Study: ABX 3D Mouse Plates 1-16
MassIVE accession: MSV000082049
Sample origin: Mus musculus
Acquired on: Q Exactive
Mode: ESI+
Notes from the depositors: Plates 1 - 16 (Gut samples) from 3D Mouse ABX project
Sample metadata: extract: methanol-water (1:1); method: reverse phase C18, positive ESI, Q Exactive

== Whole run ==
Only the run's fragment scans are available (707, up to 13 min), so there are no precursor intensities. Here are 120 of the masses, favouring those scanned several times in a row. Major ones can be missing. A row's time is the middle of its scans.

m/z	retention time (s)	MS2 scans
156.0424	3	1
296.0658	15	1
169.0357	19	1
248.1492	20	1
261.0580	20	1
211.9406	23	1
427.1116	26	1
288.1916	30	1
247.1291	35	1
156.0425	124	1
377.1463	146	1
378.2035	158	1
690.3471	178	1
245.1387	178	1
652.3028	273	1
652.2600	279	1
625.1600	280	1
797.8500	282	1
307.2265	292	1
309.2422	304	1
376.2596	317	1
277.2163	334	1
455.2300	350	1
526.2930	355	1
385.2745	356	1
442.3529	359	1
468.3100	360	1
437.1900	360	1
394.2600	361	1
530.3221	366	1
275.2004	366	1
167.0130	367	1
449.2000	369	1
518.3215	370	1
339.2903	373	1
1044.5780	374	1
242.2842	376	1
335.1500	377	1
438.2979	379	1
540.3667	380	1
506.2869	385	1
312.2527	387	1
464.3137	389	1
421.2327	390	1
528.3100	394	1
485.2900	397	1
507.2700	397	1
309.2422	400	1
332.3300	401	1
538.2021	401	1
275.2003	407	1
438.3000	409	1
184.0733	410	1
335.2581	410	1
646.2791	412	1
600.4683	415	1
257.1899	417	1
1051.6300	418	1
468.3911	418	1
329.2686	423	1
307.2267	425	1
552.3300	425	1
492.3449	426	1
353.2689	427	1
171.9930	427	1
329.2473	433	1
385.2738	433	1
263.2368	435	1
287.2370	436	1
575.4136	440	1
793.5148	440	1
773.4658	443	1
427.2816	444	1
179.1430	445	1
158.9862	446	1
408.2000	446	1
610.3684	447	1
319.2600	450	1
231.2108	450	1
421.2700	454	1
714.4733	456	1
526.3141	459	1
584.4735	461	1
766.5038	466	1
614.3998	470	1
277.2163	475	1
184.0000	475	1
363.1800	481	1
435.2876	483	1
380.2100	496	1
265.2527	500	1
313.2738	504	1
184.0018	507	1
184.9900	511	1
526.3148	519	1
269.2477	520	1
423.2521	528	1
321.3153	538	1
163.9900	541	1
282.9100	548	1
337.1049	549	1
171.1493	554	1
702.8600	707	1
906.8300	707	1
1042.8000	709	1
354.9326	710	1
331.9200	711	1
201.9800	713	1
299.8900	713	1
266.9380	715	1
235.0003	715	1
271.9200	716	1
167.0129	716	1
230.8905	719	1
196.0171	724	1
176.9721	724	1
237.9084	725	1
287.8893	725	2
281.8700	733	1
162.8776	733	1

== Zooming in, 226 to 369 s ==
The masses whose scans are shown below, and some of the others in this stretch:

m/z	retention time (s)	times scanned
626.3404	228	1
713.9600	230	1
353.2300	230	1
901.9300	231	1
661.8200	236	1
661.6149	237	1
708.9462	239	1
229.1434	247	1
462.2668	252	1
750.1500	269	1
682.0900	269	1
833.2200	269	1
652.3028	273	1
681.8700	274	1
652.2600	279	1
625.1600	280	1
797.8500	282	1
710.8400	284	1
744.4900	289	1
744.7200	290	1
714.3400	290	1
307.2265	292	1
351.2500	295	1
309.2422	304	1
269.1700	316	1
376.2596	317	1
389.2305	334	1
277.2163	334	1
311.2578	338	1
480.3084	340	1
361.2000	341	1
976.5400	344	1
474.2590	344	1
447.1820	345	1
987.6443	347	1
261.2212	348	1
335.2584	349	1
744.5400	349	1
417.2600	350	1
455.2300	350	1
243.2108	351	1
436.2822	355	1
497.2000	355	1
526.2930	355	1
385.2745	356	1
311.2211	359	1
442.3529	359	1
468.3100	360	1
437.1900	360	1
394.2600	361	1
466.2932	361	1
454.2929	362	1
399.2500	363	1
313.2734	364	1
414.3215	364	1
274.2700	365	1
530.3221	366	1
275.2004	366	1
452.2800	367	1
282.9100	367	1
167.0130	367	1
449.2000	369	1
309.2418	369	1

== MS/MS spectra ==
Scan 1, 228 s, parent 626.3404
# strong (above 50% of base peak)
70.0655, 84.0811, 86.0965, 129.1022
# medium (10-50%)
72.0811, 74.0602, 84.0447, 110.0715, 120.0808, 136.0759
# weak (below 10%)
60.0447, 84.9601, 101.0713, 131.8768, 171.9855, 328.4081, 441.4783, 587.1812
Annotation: Fragments with one fitting formula: 136.0759 C8H10NO+, 129.1022 C6H13N2O+, 120.0808 C8H10N+, 110.0715 C5H8N3+, 101.0713 C4H9N2O+, 86.0965 C5H12N+, 84.0811 C5H10N+, 84.0447 C4H6NO+, 74.0602 C3H8NO+, 72.0811 C4H10N+, 70.0655 C4H8N+, 60.0447 C2H6NO+. Possible markers: 120.0808 (phenylalanine immonium), 110.0715 (histidine immonium), 86.0965 (leucine or isoleucine immonium). No confident formula. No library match.

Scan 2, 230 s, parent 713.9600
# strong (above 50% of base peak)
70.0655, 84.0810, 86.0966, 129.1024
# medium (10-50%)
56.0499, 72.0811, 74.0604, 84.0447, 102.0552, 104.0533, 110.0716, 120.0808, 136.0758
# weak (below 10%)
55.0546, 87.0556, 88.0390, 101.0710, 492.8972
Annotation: Fragments with one fitting formula: 136.0758 C8H10NO+, 129.1024 C6H13N2O+, 120.0808 C8H10N+, 110.0716 C5H8N3+, 102.0552 C4H8NO2+, 101.0710 C4H9N2O+, 87.0556 C3H7N2O+, 86.0966 C5H12N+, 84.0810 C5H10N+, 84.0447 C4H6NO+, 74.0604 C3H8NO+, 72.0811 C4H10N+, 70.0655 C4H8N+, 56.0499 C3H6N+. Possible markers: 136.0758 (tyrosine immonium), 120.0808 (phenylalanine immonium), 110.0716 (histidine immonium). No confident formula. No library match.

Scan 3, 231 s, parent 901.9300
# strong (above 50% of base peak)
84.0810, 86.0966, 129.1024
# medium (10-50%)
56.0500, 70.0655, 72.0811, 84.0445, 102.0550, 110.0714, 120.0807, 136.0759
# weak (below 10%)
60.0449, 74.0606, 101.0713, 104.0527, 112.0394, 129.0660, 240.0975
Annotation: Fragments with one fitting formula: 136.0759 C8H10NO+, 129.1024 C6H13N2O+, 129.0660 C5H9N2O2+, 120.0807 C8H10N+, 112.0394 C5H6NO2+, 110.0714 C5H8N3+, 102.0550 C4H8NO2+, 101.0713 C4H9N2O+, 86.0966 C5H12N+, 84.0810 C5H10N+, 84.0445 C4H6NO+, 74.0606 C3H8NO+, 72.0811 C4H10N+, 70.0655 C4H8N+, 60.0449 C2H6NO+, 56.0500 C3H6N+. Possible markers: 136.0759 (tyrosine immonium), 120.0807 (phenylalanine immonium), 110.0714 (histidine immonium). No confident formula. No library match.

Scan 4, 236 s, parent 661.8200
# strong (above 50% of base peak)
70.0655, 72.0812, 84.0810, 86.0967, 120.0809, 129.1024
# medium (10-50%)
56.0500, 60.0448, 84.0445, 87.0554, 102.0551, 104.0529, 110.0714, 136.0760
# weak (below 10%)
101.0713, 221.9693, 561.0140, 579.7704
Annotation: Fragments with one fitting formula: 136.0760 C8H10NO+, 129.1024 C6H13N2O+, 120.0809 C8H10N+, 110.0714 C5H8N3+, 102.0551 C4H8NO2+, 101.0713 C4H9N2O+, 87.0554 C3H7N2O+, 86.0967 C5H12N+, 84.0810 C5H10N+, 84.0445 C4H6NO+, 72.0812 C4H10N+, 70.0655 C4H8N+, 60.0448 C2H6NO+, 56.0500 C3H6N+. Possible markers: 120.0809 (phenylalanine immonium), 110.0714 (histidine immonium), 86.0967 (leucine or isoleucine immonium). No confident formula. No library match.

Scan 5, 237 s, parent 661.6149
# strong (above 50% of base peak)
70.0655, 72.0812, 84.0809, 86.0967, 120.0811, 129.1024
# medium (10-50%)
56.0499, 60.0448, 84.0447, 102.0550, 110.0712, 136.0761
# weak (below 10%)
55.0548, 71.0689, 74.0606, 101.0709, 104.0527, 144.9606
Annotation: Fragments with one fitting formula: 136.0761 C8H10NO+, 129.1024 C6H13N2O+, 120.0811 C8H10N+, 110.0712 C5H8N3+, 102.0550 C4H8NO2+, 101.0709 C4H9N2O+, 86.0967 C5H12N+, 84.0809 C5H10N+, 84.0447 C4H6NO+, 74.0606 C3H8NO+, 72.0812 C4H10N+, 70.0655 C4H8N+, 60.0448 C2H6NO+, 56.0499 C3H6N+, 55.0548 C4H7+. Possible markers: 136.0761 (tyrosine immonium), 120.0811 (phenylalanine immonium), 86.0967 (leucine or isoleucine immonium). No confident formula. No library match.

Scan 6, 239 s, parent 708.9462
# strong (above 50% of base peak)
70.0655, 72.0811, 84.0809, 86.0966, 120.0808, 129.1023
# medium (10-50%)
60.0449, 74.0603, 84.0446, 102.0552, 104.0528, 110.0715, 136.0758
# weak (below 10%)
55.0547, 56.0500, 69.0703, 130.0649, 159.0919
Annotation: Fragments with one fitting formula: 159.0919 C10H11N2+, 136.0758 C8H10NO+, 130.0649 C9H8N+, 129.1023 C6H13N2O+, 120.0808 C8H10N+, 110.0715 C5H8N3+, 102.0552 C4H8NO2+, 86.0966 C5H12N+, 84.0809 C5H10N+, 84.0446 C4H6NO+, 74.0603 C3H8NO+, 72.0811 C4H10N+, 70.0655 C4H8N+, 69.0703 C5H9+, 60.0449 C2H6NO+, 56.0500 C3H6N+, 55.0547 C4H7+. Possible markers: 136.0758 (tyrosine immonium), 120.0808 (phenylalanine immonium), 110.0715 (histidine immonium). No confident formula. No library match.

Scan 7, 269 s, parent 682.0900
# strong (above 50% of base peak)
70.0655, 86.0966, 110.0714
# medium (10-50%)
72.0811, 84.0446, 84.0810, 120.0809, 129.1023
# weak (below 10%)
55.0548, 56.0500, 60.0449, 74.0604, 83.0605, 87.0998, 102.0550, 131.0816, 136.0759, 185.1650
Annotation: Fragments with one fitting formula: 136.0759 C8H10NO+, 131.0816 C5H11N2O2+, 129.1023 C6H13N2O+, 120.0809 C8H10N+, 110.0714 C5H8N3+, 102.0550 C4H8NO2+, 86.0966 C5H12N+, 84.0810 C5H10N+, 84.0446 C4H6NO+, 74.0604 C3H8NO+, 72.0811 C4H10N+, 70.0655 C4H8N+, 60.0449 C2H6NO+, 56.0500 C3H6N+, 55.0548 C4H7+. Possible markers: 120.0809 (phenylalanine immonium), 110.0714 (histidine immonium), 86.0966 (leucine or isoleucine immonium). No confident formula. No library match.

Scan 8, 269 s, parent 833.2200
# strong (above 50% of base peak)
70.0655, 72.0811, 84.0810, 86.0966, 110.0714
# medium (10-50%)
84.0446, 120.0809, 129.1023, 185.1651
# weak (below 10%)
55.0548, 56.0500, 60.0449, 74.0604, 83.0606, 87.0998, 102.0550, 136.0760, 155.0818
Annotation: Fragments with one fitting formula: 155.0818 C7H11N2O2+, 136.0760 C8H10NO+, 129.1023 C6H13N2O+, 120.0809 C8H10N+, 110.0714 C5H8N3+, 102.0550 C4H8NO2+, 86.0966 C5H12N+, 84.0810 C5H10N+, 84.0446 C4H6NO+, 83.0606 C4H7N2+, 74.0604 C3H8NO+, 72.0811 C4H10N+, 70.0655 C4H8N+, 60.0449 C2H6NO+, 56.0500 C3H6N+, 55.0548 C4H7+. Possible markers: 120.0809 (phenylalanine immonium), 110.0714 (histidine immonium), 86.0966 (leucine or isoleucine immonium). No confident formula. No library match.

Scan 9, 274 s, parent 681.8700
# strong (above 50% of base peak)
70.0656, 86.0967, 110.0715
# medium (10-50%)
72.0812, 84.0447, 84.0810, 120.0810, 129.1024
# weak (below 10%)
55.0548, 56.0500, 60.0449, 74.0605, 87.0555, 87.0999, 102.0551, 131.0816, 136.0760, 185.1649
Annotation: Fragments with one fitting formula: 136.0760 C8H10NO+, 131.0816 C5H11N2O2+, 129.1024 C6H13N2O+, 120.0810 C8H10N+, 110.0715 C5H8N3+, 102.0551 C4H8NO2+, 87.0555 C3H7N2O+, 86.0967 C5H12N+, 84.0810 C5H10N+, 84.0447 C4H6NO+, 74.0605 C3H8NO+, 72.0812 C4H10N+, 70.0656 C4H8N+, 60.0449 C2H6NO+, 56.0500 C3H6N+, 55.0548 C4H7+. Possible markers: 120.0810 (phenylalanine immonium), 110.0715 (histidine immonium), 86.0967 (leucine or isoleucine immonium). No confident formula. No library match.

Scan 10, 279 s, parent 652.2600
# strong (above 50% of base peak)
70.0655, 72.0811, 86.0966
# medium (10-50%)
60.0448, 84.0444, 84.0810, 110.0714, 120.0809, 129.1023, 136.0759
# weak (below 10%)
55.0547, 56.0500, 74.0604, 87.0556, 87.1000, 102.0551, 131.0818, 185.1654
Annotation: Fragments with one fitting formula: 136.0759 C8H10NO+, 131.0818 C5H11N2O2+, 129.1023 C6H13N2O+, 120.0809 C8H10N+, 110.0714 C5H8N3+, 102.0551 C4H8NO2+, 87.0556 C3H7N2O+, 86.0966 C5H12N+, 84.0810 C5H10N+, 84.0444 C4H6NO+, 74.0604 C3H8NO+, 72.0811 C4H10N+, 70.0655 C4H8N+, 60.0448 C2H6NO+, 56.0500 C3H6N+, 55.0547 C4H7+. Possible markers: 120.0809 (phenylalanine immonium), 110.0714 (histidine immonium), 86.0966 (leucine or isoleucine immonium). No confident formula. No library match.

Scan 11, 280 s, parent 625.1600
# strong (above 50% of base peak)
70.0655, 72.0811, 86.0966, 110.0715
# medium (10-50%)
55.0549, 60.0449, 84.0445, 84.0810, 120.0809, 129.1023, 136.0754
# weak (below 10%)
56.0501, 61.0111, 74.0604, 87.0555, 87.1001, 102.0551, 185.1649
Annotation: Fragments with one fitting formula: 129.1023 C6H13N2O+, 120.0809 C8H10N+, 110.0715 C5H8N3+, 102.0551 C4H8NO2+, 87.0555 C3H7N2O+, 86.0966 C5H12N+, 84.0810 C5H10N+, 84.0445 C4H6NO+, 74.0604 C3H8NO+, 72.0811 C4H10N+, 70.0655 C4H8N+, 60.0449 C2H6NO+, 56.0501 C3H6N+, 55.0549 C4H7+. Possible markers: 120.0809 (phenylalanine immonium), 110.0715 (histidine immonium), 86.0966 (leucine or isoleucine immonium). No confident formula. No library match.

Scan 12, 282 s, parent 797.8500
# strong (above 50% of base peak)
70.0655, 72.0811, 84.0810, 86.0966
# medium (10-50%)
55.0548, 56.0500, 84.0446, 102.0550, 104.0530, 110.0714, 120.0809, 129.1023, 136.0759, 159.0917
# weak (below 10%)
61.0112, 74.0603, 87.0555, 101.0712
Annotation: Fragments with one fitting formula: 159.0917 C10H11N2+, 136.0759 C8H10NO+, 129.1023 C6H13N2O+, 120.0809 C8H10N+, 110.0714 C5H8N3+, 102.0550 C4H8NO2+, 101.0712 C4H9N2O+, 87.0555 C3H7N2O+, 86.0966 C5H12N+, 84.0810 C5H10N+, 84.0446 C4H6NO+, 74.0603 C3H8NO+, 72.0811 C4H10N+, 70.0655 C4H8N+, 56.0500 C3H6N+, 55.0548 C4H7+. Possible markers: 136.0759 (tyrosine immonium), 120.0809 (phenylalanine immonium), 110.0714 (histidine immonium). No confident formula. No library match.

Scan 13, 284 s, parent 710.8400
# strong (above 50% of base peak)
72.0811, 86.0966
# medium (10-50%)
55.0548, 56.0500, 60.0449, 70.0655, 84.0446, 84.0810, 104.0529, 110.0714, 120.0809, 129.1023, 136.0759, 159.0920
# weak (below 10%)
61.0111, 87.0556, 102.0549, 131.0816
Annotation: Fragments with one fitting formula: 159.0920 C10H11N2+, 136.0759 C8H10NO+, 131.0816 C5H11N2O2+, 129.1023 C6H13N2O+, 120.0809 C8H10N+, 110.0714 C5H8N3+, 102.0549 C4H8NO2+, 87.0556 C3H7N2O+, 86.0966 C5H12N+, 84.0810 C5H10N+, 84.0446 C4H6NO+, 72.0811 C4H10N+, 70.0655 C4H8N+, 60.0449 C2H6NO+, 56.0500 C3H6N+, 55.0548 C4H7+. Possible markers: 136.0759 (tyrosine immonium), 120.0809 (phenylalanine immonium), 110.0714 (histidine immonium). No confident formula. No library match.

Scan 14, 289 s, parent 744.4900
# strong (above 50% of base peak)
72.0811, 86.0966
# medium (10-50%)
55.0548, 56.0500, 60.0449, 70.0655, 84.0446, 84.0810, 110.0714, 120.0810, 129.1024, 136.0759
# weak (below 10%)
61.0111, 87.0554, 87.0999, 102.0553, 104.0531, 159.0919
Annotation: Fragments with one fitting formula: 159.0919 C10H11N2+, 136.0759 C8H10NO+, 129.1024 C6H13N2O+, 120.0810 C8H10N+, 110.0714 C5H8N3+, 102.0553 C4H8NO2+, 87.0554 C3H7N2O+, 86.0966 C5H12N+, 84.0810 C5H10N+, 84.0446 C4H6NO+, 72.0811 C4H10N+, 70.0655 C4H8N+, 60.0449 C2H6NO+, 56.0500 C3H6N+, 55.0548 C4H7+. Possible markers: 136.0759 (tyrosine immonium), 120.0810 (phenylalanine immonium), 110.0714 (histidine immonium). No confident formula. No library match.

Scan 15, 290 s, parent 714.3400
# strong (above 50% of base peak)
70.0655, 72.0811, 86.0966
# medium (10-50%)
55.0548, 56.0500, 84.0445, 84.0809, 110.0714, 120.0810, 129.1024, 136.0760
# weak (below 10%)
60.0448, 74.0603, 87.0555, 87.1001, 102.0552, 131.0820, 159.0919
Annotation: Fragments with one fitting formula: 159.0919 C10H11N2+, 136.0760 C8H10NO+, 131.0820 C5H11N2O2+, 129.1024 C6H13N2O+, 120.0810 C8H10N+, 110.0714 C5H8N3+, 102.0552 C4H8NO2+, 87.0555 C3H7N2O+, 86.0966 C5H12N+, 84.0809 C5H10N+, 84.0445 C4H6NO+, 74.0603 C3H8NO+, 72.0811 C4H10N+, 70.0655 C4H8N+, 60.0448 C2H6NO+, 56.0500 C3H6N+, 55.0548 C4H7+. Possible markers: 136.0760 (tyrosine immonium), 120.0810 (phenylalanine immonium), 110.0714 (histidine immonium). No confident formula. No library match.

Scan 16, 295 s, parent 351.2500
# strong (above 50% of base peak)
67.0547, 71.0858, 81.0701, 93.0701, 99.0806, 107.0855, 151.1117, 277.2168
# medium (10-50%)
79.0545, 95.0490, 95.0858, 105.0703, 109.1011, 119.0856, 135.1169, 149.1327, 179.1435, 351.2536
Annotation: Fragments with one fitting formula: 151.1117 C10H15O+, 149.1327 C11H17+, 135.1169 C10H15+, 119.0856 C9H11+, 109.1011 C8H13+, 107.0855 C8H11+, 105.0703 C8H9+, 99.0806 C6H11O+, 95.0858 C7H11+, 95.0490 C6H7O+, 93.0701 C7H9+, 81.0701 C6H9+, 79.0545 C6H7+, 71.0858 C5H11+, 67.0547 C5H7+. No confident formula. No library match.

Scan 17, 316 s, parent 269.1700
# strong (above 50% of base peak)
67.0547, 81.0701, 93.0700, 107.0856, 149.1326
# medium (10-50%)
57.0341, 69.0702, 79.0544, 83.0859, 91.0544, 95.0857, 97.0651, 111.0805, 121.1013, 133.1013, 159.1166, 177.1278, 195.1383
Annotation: Fragments with one fitting formula: 149.1326 C11H17+, 133.1013 C10H13+, 121.1013 C9H13+, 111.0805 C7H11O+, 107.0856 C8H11+, 97.0651 C6H9O+, 95.0857 C7H11+, 93.0700 C7H9+, 91.0544 C7H7+, 83.0859 C6H11+, 81.0701 C6H9+, 79.0544 C6H7+, 69.0702 C5H9+, 67.0547 C5H7+, 57.0341 C3H5O+. Possible markers: 91.0544 (benzyl or tropylium). No confident formula. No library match.

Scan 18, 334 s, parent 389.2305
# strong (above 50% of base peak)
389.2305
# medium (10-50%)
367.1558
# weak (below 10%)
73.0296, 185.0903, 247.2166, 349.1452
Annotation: Composition C21H34NaO5+; not identified further. Another ion of the same compound would help confirm this.

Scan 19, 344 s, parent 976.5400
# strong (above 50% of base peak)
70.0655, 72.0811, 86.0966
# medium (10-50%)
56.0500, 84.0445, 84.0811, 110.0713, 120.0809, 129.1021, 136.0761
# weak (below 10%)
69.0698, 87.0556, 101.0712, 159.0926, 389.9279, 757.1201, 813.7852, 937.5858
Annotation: Fragments with one fitting formula: 136.0761 C8H10NO+, 129.1021 C6H13N2O+, 120.0809 C8H10N+, 110.0713 C5H8N3+, 101.0712 C4H9N2O+, 87.0556 C3H7N2O+, 86.0966 C5H12N+, 84.0811 C5H10N+, 84.0445 C4H6NO+, 72.0811 C4H10N+, 70.0655 C4H8N+, 69.0698 C5H9+, 56.0500 C3H6N+. Possible markers: 136.0761 (tyrosine immonium), 120.0809 (phenylalanine immonium), 110.0713 (histidine immonium). No confident formula. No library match.

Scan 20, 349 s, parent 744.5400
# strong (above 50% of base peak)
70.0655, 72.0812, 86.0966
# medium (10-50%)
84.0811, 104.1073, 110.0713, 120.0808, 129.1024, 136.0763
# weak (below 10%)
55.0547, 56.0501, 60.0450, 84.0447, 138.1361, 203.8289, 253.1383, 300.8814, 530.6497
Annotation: Fragments with one fitting formula: 136.0763 C8H10NO+, 129.1024 C6H13N2O+, 120.0808 C8H10N+, 110.0713 C5H8N3+, 104.1073 C5H14NO+, 86.0966 C5H12N+, 84.0811 C5H10N+, 84.0447 C4H6NO+, 72.0812 C4H10N+, 70.0655 C4H8N+, 60.0450 C2H6NO+, 56.0501 C3H6N+, 55.0547 C4H7+. Possible markers: 120.0808 (phenylalanine immonium), 110.0713 (histidine immonium), 86.0966 (leucine or isoleucine immonium). No confident formula. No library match.

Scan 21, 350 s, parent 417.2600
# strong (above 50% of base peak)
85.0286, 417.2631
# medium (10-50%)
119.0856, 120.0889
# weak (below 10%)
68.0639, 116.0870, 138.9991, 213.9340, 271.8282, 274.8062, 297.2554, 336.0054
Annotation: Likely formula C23H38O5 ([M+Na]+, ion C23H38NaO5+). A better scan would help confirm this. Estimated probability 0.70.
Possible structures for C23H38O5 [M+Na]+ (probability):
- 0.15 Gemeprost, CCCCC(C)(C)C(O)C=CC1C(O)CC(=O)C1CCCCC=CC(=O)OC
- 0.85 other
Annotated peaks:
- 85.0286 = C4H5O2+
- 119.0856 = C9H11+
- 417.2631 = C23H38NaO5+ precursor

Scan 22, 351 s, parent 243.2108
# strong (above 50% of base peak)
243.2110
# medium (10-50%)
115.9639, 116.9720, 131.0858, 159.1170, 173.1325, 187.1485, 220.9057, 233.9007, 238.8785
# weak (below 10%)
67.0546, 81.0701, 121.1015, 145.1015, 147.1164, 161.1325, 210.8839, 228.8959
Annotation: Composition C18H27+; not identified further. A better scan would help confirm this. Estimated probability 0.98.
Annotated peaks:
- 67.0546 = C5H7+
- 81.0701 = C6H9+
- 121.1015 = C9H13+
- 131.0858 = C10H11+
- 145.1015 = C11H13+ (C7H14 lost)
- 147.1164 = C11H15+ (C7H12 lost)
- 159.1170 = C12H15+ (C6H12 lost)
- 161.1325 = C12H17+ (C6H10 lost)
- 173.1325 = C13H17+ (C5H10 lost)
- 187.1485 = C14H19+ (C4H8 lost)
- 243.2110 = C18H27+ precursor

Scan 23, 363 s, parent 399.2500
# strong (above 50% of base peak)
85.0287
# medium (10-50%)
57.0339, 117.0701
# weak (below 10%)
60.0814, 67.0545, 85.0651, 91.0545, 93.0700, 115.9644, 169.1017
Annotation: Fragments with one fitting formula: 169.1017 C13H13+, 117.0701 C9H9+, 93.0700 C7H9+, 91.0545 C7H7+, 85.0651 C5H9O+, 85.0287 C4H5O2+, 67.0545 C5H7+, 60.0814 C3H10N+, 57.0339 C3H5O+. Possible markers: 85.0287 (the acylcarnitine marker). Ranked ion formulas (unconfirmed): C18H40O7P+ 0.50; C20H35N2O6+ 0.23. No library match.

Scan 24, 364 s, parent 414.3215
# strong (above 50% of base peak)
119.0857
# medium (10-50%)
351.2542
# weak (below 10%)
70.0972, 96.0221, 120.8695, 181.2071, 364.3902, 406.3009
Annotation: Tentative composition C23H44NO5+. Estimated probability 0.90.
Annotated peaks:
- 119.0857 = C9H11+
- 351.2542 = C21H35O4+

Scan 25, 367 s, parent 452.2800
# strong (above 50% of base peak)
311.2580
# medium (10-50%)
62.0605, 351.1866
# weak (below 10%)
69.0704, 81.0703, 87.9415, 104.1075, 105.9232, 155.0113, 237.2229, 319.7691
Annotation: A weak lead: LPE 16:1, C21H42NO7P, [M+H]+. Estimated probability 0.63.
Annotated peaks:
- 62.0605 = C2H8NO+
- 69.0704 = C5H9+
- 81.0703 = C6H9+
- 104.1075 = C5H14NO+
- 155.0113 = C3H8O5P+
- 311.2580 = C19H35O3+

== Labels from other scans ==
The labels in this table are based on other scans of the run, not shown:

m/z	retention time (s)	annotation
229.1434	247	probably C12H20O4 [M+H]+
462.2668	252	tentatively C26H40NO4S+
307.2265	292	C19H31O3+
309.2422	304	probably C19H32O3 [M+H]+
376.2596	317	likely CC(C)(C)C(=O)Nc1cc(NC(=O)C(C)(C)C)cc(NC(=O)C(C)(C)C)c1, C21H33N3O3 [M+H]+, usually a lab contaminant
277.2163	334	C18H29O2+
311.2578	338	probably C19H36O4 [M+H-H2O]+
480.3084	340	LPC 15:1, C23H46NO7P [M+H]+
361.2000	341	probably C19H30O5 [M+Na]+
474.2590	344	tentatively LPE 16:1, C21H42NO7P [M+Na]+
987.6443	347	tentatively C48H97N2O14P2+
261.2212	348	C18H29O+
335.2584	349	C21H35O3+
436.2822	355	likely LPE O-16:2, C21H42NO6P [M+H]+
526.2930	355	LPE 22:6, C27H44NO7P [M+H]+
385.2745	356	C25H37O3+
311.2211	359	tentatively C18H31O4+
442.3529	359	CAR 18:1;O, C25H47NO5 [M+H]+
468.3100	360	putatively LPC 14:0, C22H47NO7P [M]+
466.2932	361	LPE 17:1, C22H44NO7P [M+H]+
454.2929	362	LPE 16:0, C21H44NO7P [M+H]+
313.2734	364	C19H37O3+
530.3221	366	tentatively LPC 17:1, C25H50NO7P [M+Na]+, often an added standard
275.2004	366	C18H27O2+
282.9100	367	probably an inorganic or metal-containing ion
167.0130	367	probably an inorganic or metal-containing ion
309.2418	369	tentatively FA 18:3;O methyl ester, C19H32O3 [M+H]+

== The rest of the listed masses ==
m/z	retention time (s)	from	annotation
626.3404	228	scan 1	unassigned
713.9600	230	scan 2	unassigned
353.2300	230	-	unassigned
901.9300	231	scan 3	unassigned
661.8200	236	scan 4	unassigned
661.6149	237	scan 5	unassigned
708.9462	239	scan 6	unassigned
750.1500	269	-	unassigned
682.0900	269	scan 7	unassigned
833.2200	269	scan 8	unassigned
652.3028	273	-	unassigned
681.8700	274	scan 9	unassigned
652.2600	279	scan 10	unassigned
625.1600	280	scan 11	unassigned
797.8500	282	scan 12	unassigned
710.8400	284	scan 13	unassigned
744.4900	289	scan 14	unassigned
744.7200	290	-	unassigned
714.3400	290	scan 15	unassigned
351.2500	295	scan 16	unassigned
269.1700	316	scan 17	unassigned
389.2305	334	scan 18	probably C21H34NaO5+
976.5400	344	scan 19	unassigned
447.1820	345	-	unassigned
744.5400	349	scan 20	unassigned
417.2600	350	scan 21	probably C23H38O5 [M+Na]+
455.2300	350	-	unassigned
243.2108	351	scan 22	probably C18H27+
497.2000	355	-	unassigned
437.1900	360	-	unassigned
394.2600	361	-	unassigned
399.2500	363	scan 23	unassigned
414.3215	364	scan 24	tentatively C23H44NO5+
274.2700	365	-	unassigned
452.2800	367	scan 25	tentatively LPE 16:1, C21H42NO7P [M+H]+
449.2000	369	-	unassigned